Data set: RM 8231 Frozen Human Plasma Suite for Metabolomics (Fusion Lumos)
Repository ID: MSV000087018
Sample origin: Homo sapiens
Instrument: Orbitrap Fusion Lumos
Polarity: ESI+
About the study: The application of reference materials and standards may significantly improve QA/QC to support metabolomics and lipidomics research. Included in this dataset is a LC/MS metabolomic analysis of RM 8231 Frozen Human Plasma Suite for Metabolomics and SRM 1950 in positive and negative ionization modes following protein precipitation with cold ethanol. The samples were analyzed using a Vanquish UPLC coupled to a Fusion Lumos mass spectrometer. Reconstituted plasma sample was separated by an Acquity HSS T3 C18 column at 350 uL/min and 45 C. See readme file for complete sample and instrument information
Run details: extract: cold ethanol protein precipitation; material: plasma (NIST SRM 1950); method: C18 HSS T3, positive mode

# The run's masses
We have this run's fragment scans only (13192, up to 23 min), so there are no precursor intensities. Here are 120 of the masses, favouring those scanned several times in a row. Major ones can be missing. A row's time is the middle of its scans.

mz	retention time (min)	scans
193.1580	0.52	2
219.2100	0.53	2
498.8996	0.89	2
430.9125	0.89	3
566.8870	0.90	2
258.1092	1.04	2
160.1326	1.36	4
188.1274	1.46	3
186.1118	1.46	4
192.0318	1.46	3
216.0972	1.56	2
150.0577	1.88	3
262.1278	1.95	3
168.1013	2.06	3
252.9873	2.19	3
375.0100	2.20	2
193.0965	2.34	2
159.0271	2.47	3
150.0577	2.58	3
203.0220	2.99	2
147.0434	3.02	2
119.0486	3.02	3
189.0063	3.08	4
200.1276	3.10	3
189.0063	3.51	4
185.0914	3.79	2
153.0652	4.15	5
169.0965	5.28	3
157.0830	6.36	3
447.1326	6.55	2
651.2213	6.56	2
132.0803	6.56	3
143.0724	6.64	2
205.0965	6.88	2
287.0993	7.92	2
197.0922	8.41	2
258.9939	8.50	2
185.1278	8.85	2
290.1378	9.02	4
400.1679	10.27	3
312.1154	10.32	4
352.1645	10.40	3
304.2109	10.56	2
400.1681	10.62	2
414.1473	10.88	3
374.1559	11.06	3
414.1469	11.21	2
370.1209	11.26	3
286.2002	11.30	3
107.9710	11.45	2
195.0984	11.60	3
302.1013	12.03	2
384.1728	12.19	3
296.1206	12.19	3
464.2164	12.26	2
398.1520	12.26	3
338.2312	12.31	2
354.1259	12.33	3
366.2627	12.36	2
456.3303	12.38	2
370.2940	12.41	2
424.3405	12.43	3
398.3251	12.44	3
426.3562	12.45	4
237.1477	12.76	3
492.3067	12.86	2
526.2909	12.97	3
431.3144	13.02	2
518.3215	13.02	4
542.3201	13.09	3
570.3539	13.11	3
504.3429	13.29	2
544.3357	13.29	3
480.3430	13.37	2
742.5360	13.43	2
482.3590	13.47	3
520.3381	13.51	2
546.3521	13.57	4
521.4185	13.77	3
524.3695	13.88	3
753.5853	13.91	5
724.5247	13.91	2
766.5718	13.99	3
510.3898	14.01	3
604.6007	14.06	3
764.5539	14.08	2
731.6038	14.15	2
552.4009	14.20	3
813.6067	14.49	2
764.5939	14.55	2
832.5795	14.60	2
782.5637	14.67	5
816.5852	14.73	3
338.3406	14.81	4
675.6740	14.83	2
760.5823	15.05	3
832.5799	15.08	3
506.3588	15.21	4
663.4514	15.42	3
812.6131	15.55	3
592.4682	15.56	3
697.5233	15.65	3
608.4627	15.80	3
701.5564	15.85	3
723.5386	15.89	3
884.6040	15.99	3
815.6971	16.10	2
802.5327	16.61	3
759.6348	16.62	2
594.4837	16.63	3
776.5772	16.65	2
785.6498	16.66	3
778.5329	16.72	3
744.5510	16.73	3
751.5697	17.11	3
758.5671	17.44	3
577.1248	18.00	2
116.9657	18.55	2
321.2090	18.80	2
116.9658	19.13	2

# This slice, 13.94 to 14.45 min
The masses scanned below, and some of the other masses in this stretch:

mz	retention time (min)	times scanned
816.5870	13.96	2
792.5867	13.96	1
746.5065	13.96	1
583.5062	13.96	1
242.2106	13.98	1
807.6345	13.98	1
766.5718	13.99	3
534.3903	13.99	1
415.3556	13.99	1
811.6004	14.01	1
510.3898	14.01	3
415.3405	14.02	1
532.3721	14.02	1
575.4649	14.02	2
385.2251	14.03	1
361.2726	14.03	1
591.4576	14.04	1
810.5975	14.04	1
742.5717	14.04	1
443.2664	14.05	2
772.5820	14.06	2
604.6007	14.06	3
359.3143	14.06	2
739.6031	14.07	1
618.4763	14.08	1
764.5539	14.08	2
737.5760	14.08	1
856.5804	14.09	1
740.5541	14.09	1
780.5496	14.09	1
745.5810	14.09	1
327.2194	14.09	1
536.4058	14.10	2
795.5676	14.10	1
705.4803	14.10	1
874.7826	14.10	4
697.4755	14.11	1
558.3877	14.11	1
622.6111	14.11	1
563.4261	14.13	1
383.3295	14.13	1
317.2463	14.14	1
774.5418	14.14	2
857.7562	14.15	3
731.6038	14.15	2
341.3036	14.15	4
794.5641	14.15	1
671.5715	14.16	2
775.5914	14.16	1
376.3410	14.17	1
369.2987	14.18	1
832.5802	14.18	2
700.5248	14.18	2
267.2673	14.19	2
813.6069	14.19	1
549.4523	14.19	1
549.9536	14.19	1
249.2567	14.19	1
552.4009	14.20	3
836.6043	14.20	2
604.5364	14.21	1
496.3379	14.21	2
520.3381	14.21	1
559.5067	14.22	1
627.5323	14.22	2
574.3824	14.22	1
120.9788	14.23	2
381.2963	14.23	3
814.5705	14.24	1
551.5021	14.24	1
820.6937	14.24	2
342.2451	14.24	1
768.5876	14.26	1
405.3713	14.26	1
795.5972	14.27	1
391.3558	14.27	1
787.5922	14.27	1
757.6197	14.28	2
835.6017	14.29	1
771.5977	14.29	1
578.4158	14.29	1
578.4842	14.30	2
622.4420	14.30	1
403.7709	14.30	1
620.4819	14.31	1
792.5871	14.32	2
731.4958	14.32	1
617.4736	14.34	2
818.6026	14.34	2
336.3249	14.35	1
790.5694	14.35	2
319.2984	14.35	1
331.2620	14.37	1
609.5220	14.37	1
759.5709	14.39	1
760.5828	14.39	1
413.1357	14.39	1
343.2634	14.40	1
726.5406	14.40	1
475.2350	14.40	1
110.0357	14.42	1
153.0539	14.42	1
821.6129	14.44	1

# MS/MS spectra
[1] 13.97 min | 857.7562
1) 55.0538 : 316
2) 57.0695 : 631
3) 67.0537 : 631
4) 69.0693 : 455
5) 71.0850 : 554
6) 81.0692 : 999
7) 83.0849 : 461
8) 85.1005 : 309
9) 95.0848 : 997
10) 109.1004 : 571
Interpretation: By mass alone: 109.1004 C8H13+, 95.0848 C7H11+, 85.1005 C6H13+, 83.0849 C6H11+, 81.0692 C6H9+, 71.0850 C5H11+, 69.0693 C5H9+, 67.0537 C5H7+, 57.0695 C4H9+, 55.0538 C4H7+.

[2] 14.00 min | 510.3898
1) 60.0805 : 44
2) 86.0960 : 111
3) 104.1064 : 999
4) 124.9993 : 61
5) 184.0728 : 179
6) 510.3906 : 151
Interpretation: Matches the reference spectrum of LPC O-18:0: C26H56NO6P, ion [M+H]+.
Peak assignments: 60.0805 = C3H10N+ | 86.0960 = C5H12N+ | 104.1064 = C5H14NO+ | 124.9993 = C2H6O4P+ | 184.0728 = C5H15NO4P+ | 510.3906 = precursor

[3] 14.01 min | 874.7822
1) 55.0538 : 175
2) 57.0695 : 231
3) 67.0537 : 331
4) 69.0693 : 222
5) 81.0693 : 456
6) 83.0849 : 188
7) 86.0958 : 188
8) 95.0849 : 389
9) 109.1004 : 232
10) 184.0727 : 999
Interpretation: By mass alone: 109.1004 C8H13+, 95.0849 C7H11+, 86.0958 C5H12N+, 83.0849 C6H11+, 81.0693 C6H9+, 69.0693 C5H9+, 67.0537 C5H7+, 57.0695 C4H9+, 55.0538 C4H7+.

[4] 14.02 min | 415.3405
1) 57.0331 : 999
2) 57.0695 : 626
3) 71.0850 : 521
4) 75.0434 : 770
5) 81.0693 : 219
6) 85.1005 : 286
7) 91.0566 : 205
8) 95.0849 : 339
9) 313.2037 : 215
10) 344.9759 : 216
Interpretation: Ion C24H47O5+, likely [M+H]+ of C24H46O5; structure open. Estimated probability 0.93. Likely class: Glycerolipids.
Peak assignments: 57.0331 = C3H5O+ | 57.0695 = C4H9+ | 71.0850 = C5H11+ | 75.0434 = C3H7O2+ | 81.0693 = C6H9+ | 85.1005 = C6H13+ | 95.0849 = C7H11+

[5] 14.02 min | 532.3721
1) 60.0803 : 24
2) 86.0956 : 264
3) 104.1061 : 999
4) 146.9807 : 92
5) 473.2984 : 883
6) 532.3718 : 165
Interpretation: Comes out with scan 2, and the two masses fit one molecule, C26H56NO6P, as [M+H]+ there and [M+Na]+ here. Probably LPC O-18:0, C26H56NO6P, as [M+Na]+. Estimated probability 0.84.
Peak assignments: 86.0956 = C5H12N+ | 104.1061 = C5H14NO+ | 146.9807 = C2H5NaO4P+ | 473.2984 = C23H47NaO6P+ (loss of C3H9N) | 532.3718 = precursor

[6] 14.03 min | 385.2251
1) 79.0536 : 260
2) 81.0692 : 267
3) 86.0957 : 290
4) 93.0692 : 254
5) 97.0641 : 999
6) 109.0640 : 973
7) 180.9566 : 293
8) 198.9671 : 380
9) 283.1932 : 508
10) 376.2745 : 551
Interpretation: By mass alone: 109.0640 C7H9O+, 97.0641 C6H9O+, 93.0692 C7H9+, 86.0957 C5H12N+, 81.0692 C6H9+, 79.0536 C6H7+.

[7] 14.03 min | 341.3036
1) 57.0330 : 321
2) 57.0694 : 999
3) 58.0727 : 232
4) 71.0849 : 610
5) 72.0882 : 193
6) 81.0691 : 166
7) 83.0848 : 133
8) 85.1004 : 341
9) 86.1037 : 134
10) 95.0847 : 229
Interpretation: Probably MG 18:0, C21H42O4, as [M+H-H2O]+. Estimated probability 0.79.
Peak assignments: 57.0330 = C3H5O+ | 57.0694 = C4H9+ | 71.0849 = C5H11+ | 81.0691 = C6H9+ | 83.0848 = C6H11+ | 85.1004 = C6H13+ | 95.0847 = C7H11+

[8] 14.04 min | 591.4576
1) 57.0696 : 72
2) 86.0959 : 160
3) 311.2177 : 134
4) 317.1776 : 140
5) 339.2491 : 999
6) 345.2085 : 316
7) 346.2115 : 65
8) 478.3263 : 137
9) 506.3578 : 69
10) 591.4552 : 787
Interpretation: By mass alone: 86.0959 C5H12N+, 57.0696 C4H9+.

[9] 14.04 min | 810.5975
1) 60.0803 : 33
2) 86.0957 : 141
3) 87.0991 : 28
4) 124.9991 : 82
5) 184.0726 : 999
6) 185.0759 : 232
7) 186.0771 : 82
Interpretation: Lipid: PC 38:4 (C46H84NO8P, [M+H]+).
Peak assignments: 86.0957 = C5H12N+ | 124.9991 = C2H6O4P+ | 184.0726 = C5H15NO4P+

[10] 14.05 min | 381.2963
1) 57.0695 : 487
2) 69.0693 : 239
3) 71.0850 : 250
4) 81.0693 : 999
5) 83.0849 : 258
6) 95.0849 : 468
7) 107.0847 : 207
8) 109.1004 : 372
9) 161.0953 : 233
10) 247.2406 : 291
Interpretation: Probably MG 18:0, C21H42O4, as [M+Na]+. Another ion of the same compound would help confirm this. Estimated probability 0.80.
Peak assignments: 57.0695 = C4H9+ | 69.0693 = C5H9+ | 71.0850 = C5H11+ | 81.0693 = C6H9+ | 83.0849 = C6H11+ | 95.0849 = C7H11+ | 107.0847 = C8H11+ | 109.1004 = C8H13+ | 247.2406 = C18H31+

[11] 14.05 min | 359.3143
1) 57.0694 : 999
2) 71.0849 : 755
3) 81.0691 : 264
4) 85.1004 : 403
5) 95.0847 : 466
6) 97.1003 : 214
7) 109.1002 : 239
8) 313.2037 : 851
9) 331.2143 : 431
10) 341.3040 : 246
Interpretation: Probably MG 18:0, C21H42O4, as [M+H]+. Estimated probability 0.84.
Peak assignments: 57.0694 = C4H9+ | 71.0849 = C5H11+ | 81.0691 = C6H9+ | 85.1004 = C6H13+ | 95.0847 = C7H11+ | 97.1003 = C7H13+ | 109.1002 = C8H13+

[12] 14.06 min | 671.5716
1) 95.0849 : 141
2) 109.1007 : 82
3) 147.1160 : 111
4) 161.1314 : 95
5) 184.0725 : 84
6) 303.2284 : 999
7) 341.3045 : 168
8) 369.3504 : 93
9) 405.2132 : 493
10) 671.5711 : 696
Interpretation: A weak lead: CE 18:2, C45H76O2, [M+Na]+. Estimated probability 0.56.
Peak assignments: 95.0849 = C7H11+ | 109.1007 = C8H13+ | 147.1160 = C11H15+ | 161.1314 = C12H17+ | 303.2284 = C18H32NaO2+ | 671.5711 = precursor

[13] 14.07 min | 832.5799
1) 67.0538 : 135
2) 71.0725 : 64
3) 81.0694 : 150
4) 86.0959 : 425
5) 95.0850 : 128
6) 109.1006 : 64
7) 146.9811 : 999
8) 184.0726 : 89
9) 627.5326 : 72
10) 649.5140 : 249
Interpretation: Ion C46H84NNaO8P+, likely [M+Na]+ of C46H84NO8P; structure open. Estimated probability 0.84. Likely class: Glycerophospholipids.
Peak assignments: 67.0538 = C5H7+ | 81.0694 = C6H9+ | 86.0959 = C5H12N+ | 95.0850 = C7H11+ | 109.1006 = C8H13+ | 146.9811 = C2H5NaO4P+

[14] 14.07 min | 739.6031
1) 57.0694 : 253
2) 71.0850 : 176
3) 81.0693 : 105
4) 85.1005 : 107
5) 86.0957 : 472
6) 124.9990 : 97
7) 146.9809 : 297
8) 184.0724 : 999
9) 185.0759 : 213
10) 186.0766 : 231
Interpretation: By mass alone: 86.0957 C5H12N+, 85.1005 C6H13+, 81.0693 C6H9+, 71.0850 C5H11+, 57.0694 C4H9+.

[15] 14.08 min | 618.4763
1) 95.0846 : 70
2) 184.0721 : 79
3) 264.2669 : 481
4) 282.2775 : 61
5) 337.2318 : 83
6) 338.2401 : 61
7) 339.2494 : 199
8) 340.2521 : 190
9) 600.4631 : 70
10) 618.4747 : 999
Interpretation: Neutral losses: H2O to 600.4631. By mass alone: 95.0846 C7H11+.

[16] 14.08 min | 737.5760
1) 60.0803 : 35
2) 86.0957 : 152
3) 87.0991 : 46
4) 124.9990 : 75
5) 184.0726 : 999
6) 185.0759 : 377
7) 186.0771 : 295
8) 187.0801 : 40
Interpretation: By mass alone: 86.0957 C5H12N+. Formula candidates: C39H82N2O8P+, score 0.11.

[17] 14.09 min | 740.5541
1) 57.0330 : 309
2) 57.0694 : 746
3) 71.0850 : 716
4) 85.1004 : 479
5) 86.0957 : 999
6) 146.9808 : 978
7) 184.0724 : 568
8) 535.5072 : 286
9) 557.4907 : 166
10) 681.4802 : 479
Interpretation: Probably PC O-32:1, C40H80NO7P, as [M+Na]+. Estimated probability 0.88.
Peak assignments: 57.0330 = C3H5O+ | 57.0694 = C4H9+ | 71.0850 = C5H11+ | 85.1004 = C6H13+ | 86.0957 = C5H12N+ | 146.9808 = C2H5NaO4P+ | 535.5072 = C38H65N+• | 557.4907 = C37H65O3+ | 681.4802 = C37H71NaO7P+ (loss of C3H9N)

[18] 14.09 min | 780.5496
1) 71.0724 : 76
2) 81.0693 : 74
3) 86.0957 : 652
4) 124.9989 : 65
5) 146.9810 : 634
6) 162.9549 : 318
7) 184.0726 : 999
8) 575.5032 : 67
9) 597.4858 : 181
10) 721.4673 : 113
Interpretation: A weak lead: PC 36:5, C44H78NO8P, [M+H]+. Estimated probability 0.67.
Peak assignments: 81.0693 = C6H9+ | 86.0957 = C5H12N+ | 124.9989 = C2H6O4P+ | 184.0726 = C5H15NO4P+

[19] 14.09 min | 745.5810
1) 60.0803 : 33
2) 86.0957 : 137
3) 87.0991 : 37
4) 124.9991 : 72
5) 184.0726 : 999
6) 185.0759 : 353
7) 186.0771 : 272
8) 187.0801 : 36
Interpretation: Tentative composition C41H82N2O7P+. The call may need more than this one scan. Estimated probability 0.55.
Peak assignments: 86.0957 = C5H12N+ | 124.9991 = C2H6O4P+ | 184.0726 = C5H15NO4P+

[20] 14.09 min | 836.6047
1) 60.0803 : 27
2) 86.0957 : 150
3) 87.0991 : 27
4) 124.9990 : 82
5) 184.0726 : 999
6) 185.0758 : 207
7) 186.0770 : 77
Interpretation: Probably PC 40:6, C48H84NO8P, as [M+H]+. The selected precursor is its M+2 isotope peak. Estimated probability 0.81.

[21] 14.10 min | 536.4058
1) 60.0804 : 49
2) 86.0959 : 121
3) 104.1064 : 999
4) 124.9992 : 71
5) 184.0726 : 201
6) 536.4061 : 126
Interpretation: Probably LPC O-20:1, C28H58NO6P, as [M+H]+. Estimated probability 0.87.
Peak assignments: 60.0804 = C3H10N+ | 86.0959 = C5H12N+ | 104.1064 = C5H14NO+ | 124.9992 = C2H6O4P+ | 184.0726 = C5H15NO4P+ | 536.4061 = precursor

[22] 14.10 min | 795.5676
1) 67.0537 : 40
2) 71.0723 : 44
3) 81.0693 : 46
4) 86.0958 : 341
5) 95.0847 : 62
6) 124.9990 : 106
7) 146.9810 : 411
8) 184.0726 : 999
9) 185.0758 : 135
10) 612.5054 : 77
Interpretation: Tentative composition C43H82NNaO8P+. The selected precursor is its M+1 isotope peak. Estimated probability 0.66.

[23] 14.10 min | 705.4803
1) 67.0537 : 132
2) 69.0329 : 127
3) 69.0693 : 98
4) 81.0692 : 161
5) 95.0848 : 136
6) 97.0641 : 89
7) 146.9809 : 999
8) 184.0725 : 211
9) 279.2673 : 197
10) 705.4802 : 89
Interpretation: Tentative composition C39H71NaO7P+. Another ion of the same compound would help confirm this. Estimated probability 0.57.
Peak assignments: 67.0537 = C5H7+ | 69.0329 = C4H5O+ | 69.0693 = C5H9+ | 81.0692 = C6H9+ | 95.0848 = C7H11+ | 97.0641 = C6H9O+ | 146.9809 = C2H5NaO4P+ | 279.2673 = C19H35O+ | 705.4802 = precursor

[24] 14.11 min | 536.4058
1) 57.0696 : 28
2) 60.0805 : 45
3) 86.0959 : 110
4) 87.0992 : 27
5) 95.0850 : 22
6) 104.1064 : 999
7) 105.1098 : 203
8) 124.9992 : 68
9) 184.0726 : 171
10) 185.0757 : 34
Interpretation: Probably LPC O-20:1, C28H58NO6P, as [M+H]+. Estimated probability 0.85.
Peak assignments: 60.0805 = C3H10N+ | 86.0959 = C5H12N+ | 104.1064 = C5H14NO+ | 124.9992 = C2H6O4P+ | 184.0726 = C5H15NO4P+

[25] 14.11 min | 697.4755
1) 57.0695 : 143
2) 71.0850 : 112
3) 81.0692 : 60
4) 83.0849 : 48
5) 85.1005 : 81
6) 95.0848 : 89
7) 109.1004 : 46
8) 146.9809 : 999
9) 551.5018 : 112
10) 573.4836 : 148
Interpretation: Tentative composition C37H71NaO8P+. Estimated probability 0.61.
Possible structures for C37H71O8P [M+Na]+ (probability): 0.49 CCCCCCCCCCCCCCCC(=O)OCC(COP1(=O)OCCO1)OC(=O)CCCCCCCCCCCCCCC | 0.51 not listed
Peak assignments: 57.0695 = C4H9+ | 71.0850 = C5H11+ | 81.0692 = C6H9+ | 83.0849 = C6H11+ | 85.1005 = C6H13+ | 95.0848 = C7H11+ | 109.1004 = C8H13+ | 146.9809 = C2H5NaO4P+

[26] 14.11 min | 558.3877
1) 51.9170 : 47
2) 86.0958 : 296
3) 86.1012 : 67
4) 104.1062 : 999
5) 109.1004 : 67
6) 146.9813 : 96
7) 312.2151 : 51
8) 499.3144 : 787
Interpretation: Elutes with scan 21, and together they fit one molecule, C28H58NO6P, as [M+H]+ there and [M+Na]+ here. So this ion is probably C28H58NNaO6P+.
Peak assignments: 86.0958 = C5H12N+ | 104.1062 = C5H14NO+ | 109.1004 = C8H13+ | 146.9813 = C2H5NaO4P+

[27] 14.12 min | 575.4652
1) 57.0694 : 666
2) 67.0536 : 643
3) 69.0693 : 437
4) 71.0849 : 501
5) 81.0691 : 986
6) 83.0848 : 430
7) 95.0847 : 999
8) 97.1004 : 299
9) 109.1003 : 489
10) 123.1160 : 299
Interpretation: Tentative composition C36H63O5+. Estimated probability 0.86.
Peak assignments: 57.0694 = C4H9+ | 67.0536 = C5H7+ | 69.0693 = C5H9+ | 71.0849 = C5H11+ | 81.0691 = C6H9+ | 83.0848 = C6H11+ | 95.0847 = C7H11+ | 97.1004 = C7H13+ | 109.1003 = C8H13+ | 123.1160 = C9H15+

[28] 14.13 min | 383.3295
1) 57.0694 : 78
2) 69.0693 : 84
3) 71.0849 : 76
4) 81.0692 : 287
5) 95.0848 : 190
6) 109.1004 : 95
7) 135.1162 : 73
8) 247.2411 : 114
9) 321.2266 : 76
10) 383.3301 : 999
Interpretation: By mass alone: 135.1162 C10H15+, 109.1004 C8H13+, 95.0848 C7H11+, 81.0692 C6H9+, 71.0849 C5H11+, 69.0693 C5H9+, 57.0694 C4H9+.

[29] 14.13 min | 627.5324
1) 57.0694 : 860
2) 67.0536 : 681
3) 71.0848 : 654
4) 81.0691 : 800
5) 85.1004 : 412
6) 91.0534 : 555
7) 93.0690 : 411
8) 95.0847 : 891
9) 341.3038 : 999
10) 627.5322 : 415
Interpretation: Tentative composition C41H71O4+. Estimated probability 0.51.
Peak assignments: 57.0694 = C4H9+ | 67.0536 = C5H7+ | 71.0848 = C5H11+ | 81.0691 = C6H9+ | 85.1004 = C6H13+ | 91.0534 = C7H7+ | 93.0690 = C7H9+ | 95.0847 = C7H11+ | 341.3038 = C21H41O3+ | 627.5322 = precursor

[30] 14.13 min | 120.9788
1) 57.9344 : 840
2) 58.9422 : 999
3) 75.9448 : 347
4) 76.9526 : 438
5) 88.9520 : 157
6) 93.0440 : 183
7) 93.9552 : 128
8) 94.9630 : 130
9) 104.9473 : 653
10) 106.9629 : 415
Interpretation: Likely inorganic or metal-containing ion. Estimated probability 0.80.

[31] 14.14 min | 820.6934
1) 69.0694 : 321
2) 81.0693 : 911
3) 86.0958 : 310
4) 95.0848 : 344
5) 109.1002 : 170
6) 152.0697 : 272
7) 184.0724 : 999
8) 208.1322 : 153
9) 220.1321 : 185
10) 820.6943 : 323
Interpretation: By mass alone: 152.0697 C8H10NO2+, 109.1002 C8H13+, 95.0848 C7H11+, 86.0958 C5H12N+, 81.0693 C6H9+, 69.0694 C5H9+.

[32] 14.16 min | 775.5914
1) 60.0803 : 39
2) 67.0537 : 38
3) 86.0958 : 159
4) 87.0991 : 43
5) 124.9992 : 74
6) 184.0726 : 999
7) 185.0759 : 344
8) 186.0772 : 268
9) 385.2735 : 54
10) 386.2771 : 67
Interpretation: Tentative composition C42H84N2O8P+. Another ion of the same compound would help confirm this. Estimated probability 0.51.
Peak assignments: 86.0958 = C5H12N+ | 124.9992 = C2H6O4P+ | 184.0726 = C5H15NO4P+

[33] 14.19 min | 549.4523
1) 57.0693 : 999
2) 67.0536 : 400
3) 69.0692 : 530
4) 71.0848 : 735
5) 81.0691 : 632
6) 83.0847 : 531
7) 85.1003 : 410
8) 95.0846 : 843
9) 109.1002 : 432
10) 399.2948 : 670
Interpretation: By mass alone: 109.1002 C8H13+, 95.0846 C7H11+, 85.1003 C6H13+, 83.0847 C6H11+, 81.0691 C6H9+, 71.0848 C5H11+, 69.0692 C5H9+, 67.0536 C5H7+, 57.0693 C4H9+.

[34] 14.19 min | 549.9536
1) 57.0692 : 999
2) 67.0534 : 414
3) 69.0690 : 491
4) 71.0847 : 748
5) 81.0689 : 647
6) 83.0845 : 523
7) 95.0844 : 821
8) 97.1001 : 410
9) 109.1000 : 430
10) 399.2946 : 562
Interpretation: By mass alone: 109.1000 C8H13+, 97.1001 C7H13+, 95.0844 C7H11+, 83.0845 C6H11+, 81.0689 C6H9+, 71.0847 C5H11+, 69.0690 C5H9+, 67.0534 C5H7+, 57.0692 C4H9+.

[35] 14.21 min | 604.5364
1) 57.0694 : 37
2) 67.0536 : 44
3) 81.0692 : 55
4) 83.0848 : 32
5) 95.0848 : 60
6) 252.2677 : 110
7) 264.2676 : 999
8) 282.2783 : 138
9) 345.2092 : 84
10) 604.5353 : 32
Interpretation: Tentative composition C39H71O4+. The selected precursor is its M+1 isotope peak.

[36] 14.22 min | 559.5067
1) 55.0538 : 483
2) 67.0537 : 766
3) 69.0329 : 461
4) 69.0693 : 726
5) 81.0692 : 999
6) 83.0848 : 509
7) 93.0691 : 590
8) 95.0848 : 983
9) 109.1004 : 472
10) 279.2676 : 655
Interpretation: Tentative composition C37H67O3+. Estimated probability 0.54.
Peak assignments: 55.0538 = C4H7+ | 67.0537 = C5H7+ | 69.0329 = C4H5O+ | 69.0693 = C5H9+ | 81.0692 = C6H9+ | 83.0848 = C6H11+ | 93.0691 = C7H9+ | 95.0848 = C7H11+ | 109.1004 = C8H13+

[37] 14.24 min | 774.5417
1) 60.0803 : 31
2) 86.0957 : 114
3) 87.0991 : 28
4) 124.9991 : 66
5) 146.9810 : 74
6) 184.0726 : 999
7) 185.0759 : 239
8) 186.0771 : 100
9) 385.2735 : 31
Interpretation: Tentative composition C45H77NO7P+. This scan alone may not settle the call. Estimated probability 0.82.
Peak assignments: 86.0957 = C5H12N+ | 124.9991 = C2H6O4P+ | 184.0726 = C5H15NO4P+

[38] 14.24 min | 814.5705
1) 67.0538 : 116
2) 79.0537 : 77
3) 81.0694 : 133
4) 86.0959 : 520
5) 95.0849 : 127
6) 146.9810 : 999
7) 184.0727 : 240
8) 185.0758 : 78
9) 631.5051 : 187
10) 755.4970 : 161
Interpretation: Probably PC O-38:6, C46H82NO7P, as [M+Na]+. Another ion of the same compound would help confirm this. Estimated probability 0.73.
Peak assignments: 67.0538 = C5H7+ | 79.0537 = C6H7+ | 81.0694 = C6H9+ | 86.0959 = C5H12N+ | 95.0849 = C7H11+ | 146.9810 = C2H5NaO4P+ | 631.5051 = C43H67O3+

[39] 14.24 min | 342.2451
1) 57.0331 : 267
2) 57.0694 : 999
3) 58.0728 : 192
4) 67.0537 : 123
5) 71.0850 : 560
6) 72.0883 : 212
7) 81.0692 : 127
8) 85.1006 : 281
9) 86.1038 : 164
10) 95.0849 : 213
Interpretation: Formula candidates: C19H36NO2S+, score 0.79. If right, neutral C19H35NO2S, [M+H]+. Under C19H36NO2S+: fragments: 95.0849 C7H11+, 85.1006 C6H13+, 81.0692 C6H9+, 71.0850 C5H11+, 67.0537 C5H7+, 57.0694 C4H9+, 57.0331 C3H5O+.

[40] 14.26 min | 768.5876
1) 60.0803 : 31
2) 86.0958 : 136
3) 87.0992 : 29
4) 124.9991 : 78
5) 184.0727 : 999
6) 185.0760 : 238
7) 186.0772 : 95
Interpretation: [M+H]+ of PC O-36:4, C44H82NO7P (rule-based lipid annotation).
Peak assignments: 86.0958 = C5H12N+ | 124.9991 = C2H6O4P+ | 184.0727 = C5H15NO4P+

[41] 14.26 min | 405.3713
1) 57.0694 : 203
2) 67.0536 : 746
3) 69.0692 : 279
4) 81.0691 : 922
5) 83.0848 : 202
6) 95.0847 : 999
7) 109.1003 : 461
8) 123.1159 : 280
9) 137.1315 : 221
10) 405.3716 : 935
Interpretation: By mass alone: 137.1315 C10H17+, 123.1159 C9H15+, 109.1003 C8H13+, 95.0847 C7H11+, 83.0848 C6H11+, 81.0691 C6H9+, 69.0692 C5H9+, 67.0536 C5H7+, 57.0694 C4H9+.

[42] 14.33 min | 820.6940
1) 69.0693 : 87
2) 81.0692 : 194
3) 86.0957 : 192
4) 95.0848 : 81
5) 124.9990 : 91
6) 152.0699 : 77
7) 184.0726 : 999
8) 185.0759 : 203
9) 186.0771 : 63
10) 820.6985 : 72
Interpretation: By mass alone: 152.0699 C8H10NO2+, 95.0848 C7H11+, 86.0957 C5H12N+, 81.0692 C6H9+, 69.0693 C5H9+.

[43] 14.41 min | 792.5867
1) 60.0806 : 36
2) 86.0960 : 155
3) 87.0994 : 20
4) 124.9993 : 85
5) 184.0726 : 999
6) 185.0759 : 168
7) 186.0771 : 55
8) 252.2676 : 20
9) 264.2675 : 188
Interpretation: Appears at about the same time as scan 38, and together they fit one molecule, C46H82NO7P, as [M+Na]+ there and [M+H]+ here. Lipid: PC O-38:6 (C46H82NO7P, [M+H]+).
Peak assignments: 86.0960 = C5H12N+ | 124.9993 = C2H6O4P+ | 184.0726 = C5H15NO4P+ | 264.2675 = C18H34N+

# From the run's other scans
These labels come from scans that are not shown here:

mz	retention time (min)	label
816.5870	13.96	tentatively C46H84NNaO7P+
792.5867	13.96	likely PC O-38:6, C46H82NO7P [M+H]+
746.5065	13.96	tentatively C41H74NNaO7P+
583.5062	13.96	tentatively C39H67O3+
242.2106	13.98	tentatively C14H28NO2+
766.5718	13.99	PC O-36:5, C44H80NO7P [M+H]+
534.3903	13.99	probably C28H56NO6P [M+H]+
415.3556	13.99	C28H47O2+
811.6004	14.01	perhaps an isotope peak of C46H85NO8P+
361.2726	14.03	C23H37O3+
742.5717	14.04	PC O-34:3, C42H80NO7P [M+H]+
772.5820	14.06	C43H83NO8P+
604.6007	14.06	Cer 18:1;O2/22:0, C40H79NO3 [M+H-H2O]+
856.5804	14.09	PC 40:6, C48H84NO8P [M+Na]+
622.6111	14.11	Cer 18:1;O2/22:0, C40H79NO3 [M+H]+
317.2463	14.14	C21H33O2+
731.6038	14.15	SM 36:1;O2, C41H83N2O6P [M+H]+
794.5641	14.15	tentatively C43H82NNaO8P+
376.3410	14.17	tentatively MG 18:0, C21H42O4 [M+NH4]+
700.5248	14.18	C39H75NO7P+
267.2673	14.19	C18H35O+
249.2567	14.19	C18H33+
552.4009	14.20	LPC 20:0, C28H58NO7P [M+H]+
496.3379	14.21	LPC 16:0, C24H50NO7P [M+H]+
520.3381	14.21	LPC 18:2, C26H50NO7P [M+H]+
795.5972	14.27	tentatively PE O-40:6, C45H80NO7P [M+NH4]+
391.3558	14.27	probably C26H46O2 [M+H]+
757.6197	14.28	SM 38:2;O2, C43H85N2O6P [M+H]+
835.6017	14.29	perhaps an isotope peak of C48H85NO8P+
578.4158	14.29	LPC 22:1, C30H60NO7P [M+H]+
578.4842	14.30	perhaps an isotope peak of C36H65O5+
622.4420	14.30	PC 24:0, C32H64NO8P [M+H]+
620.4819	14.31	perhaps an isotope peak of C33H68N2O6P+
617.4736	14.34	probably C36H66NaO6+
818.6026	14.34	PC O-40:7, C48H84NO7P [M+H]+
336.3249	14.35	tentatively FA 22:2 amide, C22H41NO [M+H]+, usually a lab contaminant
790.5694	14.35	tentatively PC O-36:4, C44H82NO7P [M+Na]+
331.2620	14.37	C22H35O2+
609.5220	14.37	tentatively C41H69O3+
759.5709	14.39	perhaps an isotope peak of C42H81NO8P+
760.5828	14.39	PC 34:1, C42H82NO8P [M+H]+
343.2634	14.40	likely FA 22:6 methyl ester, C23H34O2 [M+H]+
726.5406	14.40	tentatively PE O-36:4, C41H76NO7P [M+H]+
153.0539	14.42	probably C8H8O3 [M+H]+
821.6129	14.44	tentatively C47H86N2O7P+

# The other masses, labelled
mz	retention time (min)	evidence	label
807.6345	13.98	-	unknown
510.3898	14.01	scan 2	putatively LPC O-18:0, C26H56NO6P [M+H]+
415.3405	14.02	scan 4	probably C24H46O5 [M+H]+
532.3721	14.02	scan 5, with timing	probably [M+Na]+ of the molecule that gives 510.3898 (putatively LPC O-18:0)
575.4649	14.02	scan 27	tentatively C36H63O5+
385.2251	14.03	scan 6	unknown
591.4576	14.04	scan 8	unknown
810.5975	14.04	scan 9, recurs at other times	PC 38:4, C46H84NO8P [M+H]+ (perhaps background, or a peak's tail)
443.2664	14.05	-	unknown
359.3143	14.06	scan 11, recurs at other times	likely MG 18:0, C21H42O4 [M+H]+ (perhaps background, or a peak's tail)
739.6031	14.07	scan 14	unknown
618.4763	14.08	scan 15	unknown
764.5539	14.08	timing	probably [M+Na]+ of the molecule that gives 742.5717 (PC O-34:3)
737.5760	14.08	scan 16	unknown
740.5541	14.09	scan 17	likely PC O-32:1, C40H80NO7P [M+Na]+
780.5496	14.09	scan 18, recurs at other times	tentatively PC 36:5, C44H78NO8P [M+H]+ (perhaps background, or a peak's tail)
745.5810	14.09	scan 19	tentatively C41H82N2O7P+
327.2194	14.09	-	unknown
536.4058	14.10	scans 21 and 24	likely LPC O-20:1, C28H58NO6P [M+H]+
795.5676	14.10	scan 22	perhaps an isotope peak of C43H82NNaO8P+
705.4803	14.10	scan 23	tentatively C39H71NaO7P+
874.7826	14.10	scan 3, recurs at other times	unknown (perhaps background, or a peak's tail)
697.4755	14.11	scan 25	tentatively C37H71NaO8P+
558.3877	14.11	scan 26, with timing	probably [M+Na]+ of the molecule that gives 536.4058 (likely LPC O-20:1)
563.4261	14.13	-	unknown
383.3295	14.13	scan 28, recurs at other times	unknown (perhaps background, or a peak's tail)
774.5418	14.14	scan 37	tentatively C45H77NO7P+
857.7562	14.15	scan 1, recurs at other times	unknown (perhaps background, or a peak's tail)
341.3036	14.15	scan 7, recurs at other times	likely MG 18:0, C21H42O4 [M+H-H2O]+ (perhaps background, or a peak's tail)
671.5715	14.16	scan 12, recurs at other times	tentatively CE 18:2, C45H76O2 [M+Na]+ (perhaps background, or a peak's tail)
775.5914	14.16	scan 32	tentatively C42H84N2O8P+
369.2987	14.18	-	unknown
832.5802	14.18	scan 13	probably C46H84NO8P [M+Na]+
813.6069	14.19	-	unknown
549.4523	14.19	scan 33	unknown
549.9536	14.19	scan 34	unknown
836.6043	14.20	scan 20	perhaps an isotope peak of C48H85NO8P+
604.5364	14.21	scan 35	perhaps an isotope peak of C39H71O4+
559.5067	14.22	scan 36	tentatively C37H67O3+
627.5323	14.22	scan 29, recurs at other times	tentatively C41H71O4+ (perhaps background, or a peak's tail)
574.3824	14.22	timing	probably [M+Na]+ of the molecule that gives 552.4009 (LPC 20:0)
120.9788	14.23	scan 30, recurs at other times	probably an inorganic or metal-containing ion (perhaps background, or a peak's tail)
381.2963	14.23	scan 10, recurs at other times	likely MG 18:0, C21H42O4 [M+Na]+ (perhaps background, or a peak's tail)
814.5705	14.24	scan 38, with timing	probably [M+Na]+ of the molecule that gives 792.5871 (PC O-38:6)
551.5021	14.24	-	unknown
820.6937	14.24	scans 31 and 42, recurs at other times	unknown (perhaps background, or a peak's tail)
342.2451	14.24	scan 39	unknown
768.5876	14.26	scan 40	PC O-36:4, C44H82NO7P [M+H]+
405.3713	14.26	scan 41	unknown
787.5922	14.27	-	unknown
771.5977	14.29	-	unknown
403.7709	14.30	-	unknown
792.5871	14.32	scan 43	PC O-38:6, C46H82NO7P [M+H]+
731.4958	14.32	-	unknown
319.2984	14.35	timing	probably [M+H-NH3]+ of the molecule that gives 336.3249 (tentatively FA 22:2 amide), usually a lab contaminant
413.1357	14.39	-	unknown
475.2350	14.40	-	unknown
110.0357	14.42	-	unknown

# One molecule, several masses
- At 14.01 min, 2 masses probably come from one molecule, putatively LPC O-18:0 (C26H56NO6P): 510.3898 [M+H]+ and 532.3721 [M+Na]+.
- At 14.04 min, 2 masses probably come from one molecule, PC O-34:3 (C42H80NO7P): 742.5717 [M+H]+ and 764.5539 [M+Na]+.
- At 14.10 min, 2 masses probably come from one molecule, likely LPC O-20:1 (C28H58NO6P): 536.4058 [M+H]+ and 558.3877 [M+Na]+.
- At 14.20 min, 2 masses probably come from one molecule, LPC 20:0 (C28H58NO7P): 552.4009 [M+H]+ and 574.3824 [M+Na]+.
- At 14.32 min, 2 masses probably come from one molecule, PC O-38:6 (C46H82NO7P): 792.5871 [M+H]+ and 814.5705 [M+Na]+.
- At 14.35 min, 2 masses probably come from one molecule, tentatively FA 22:2 amide (C22H41NO), usually a lab contaminant: 336.3249 [M+H]+ and 319.2984 [M+H-NH3]+.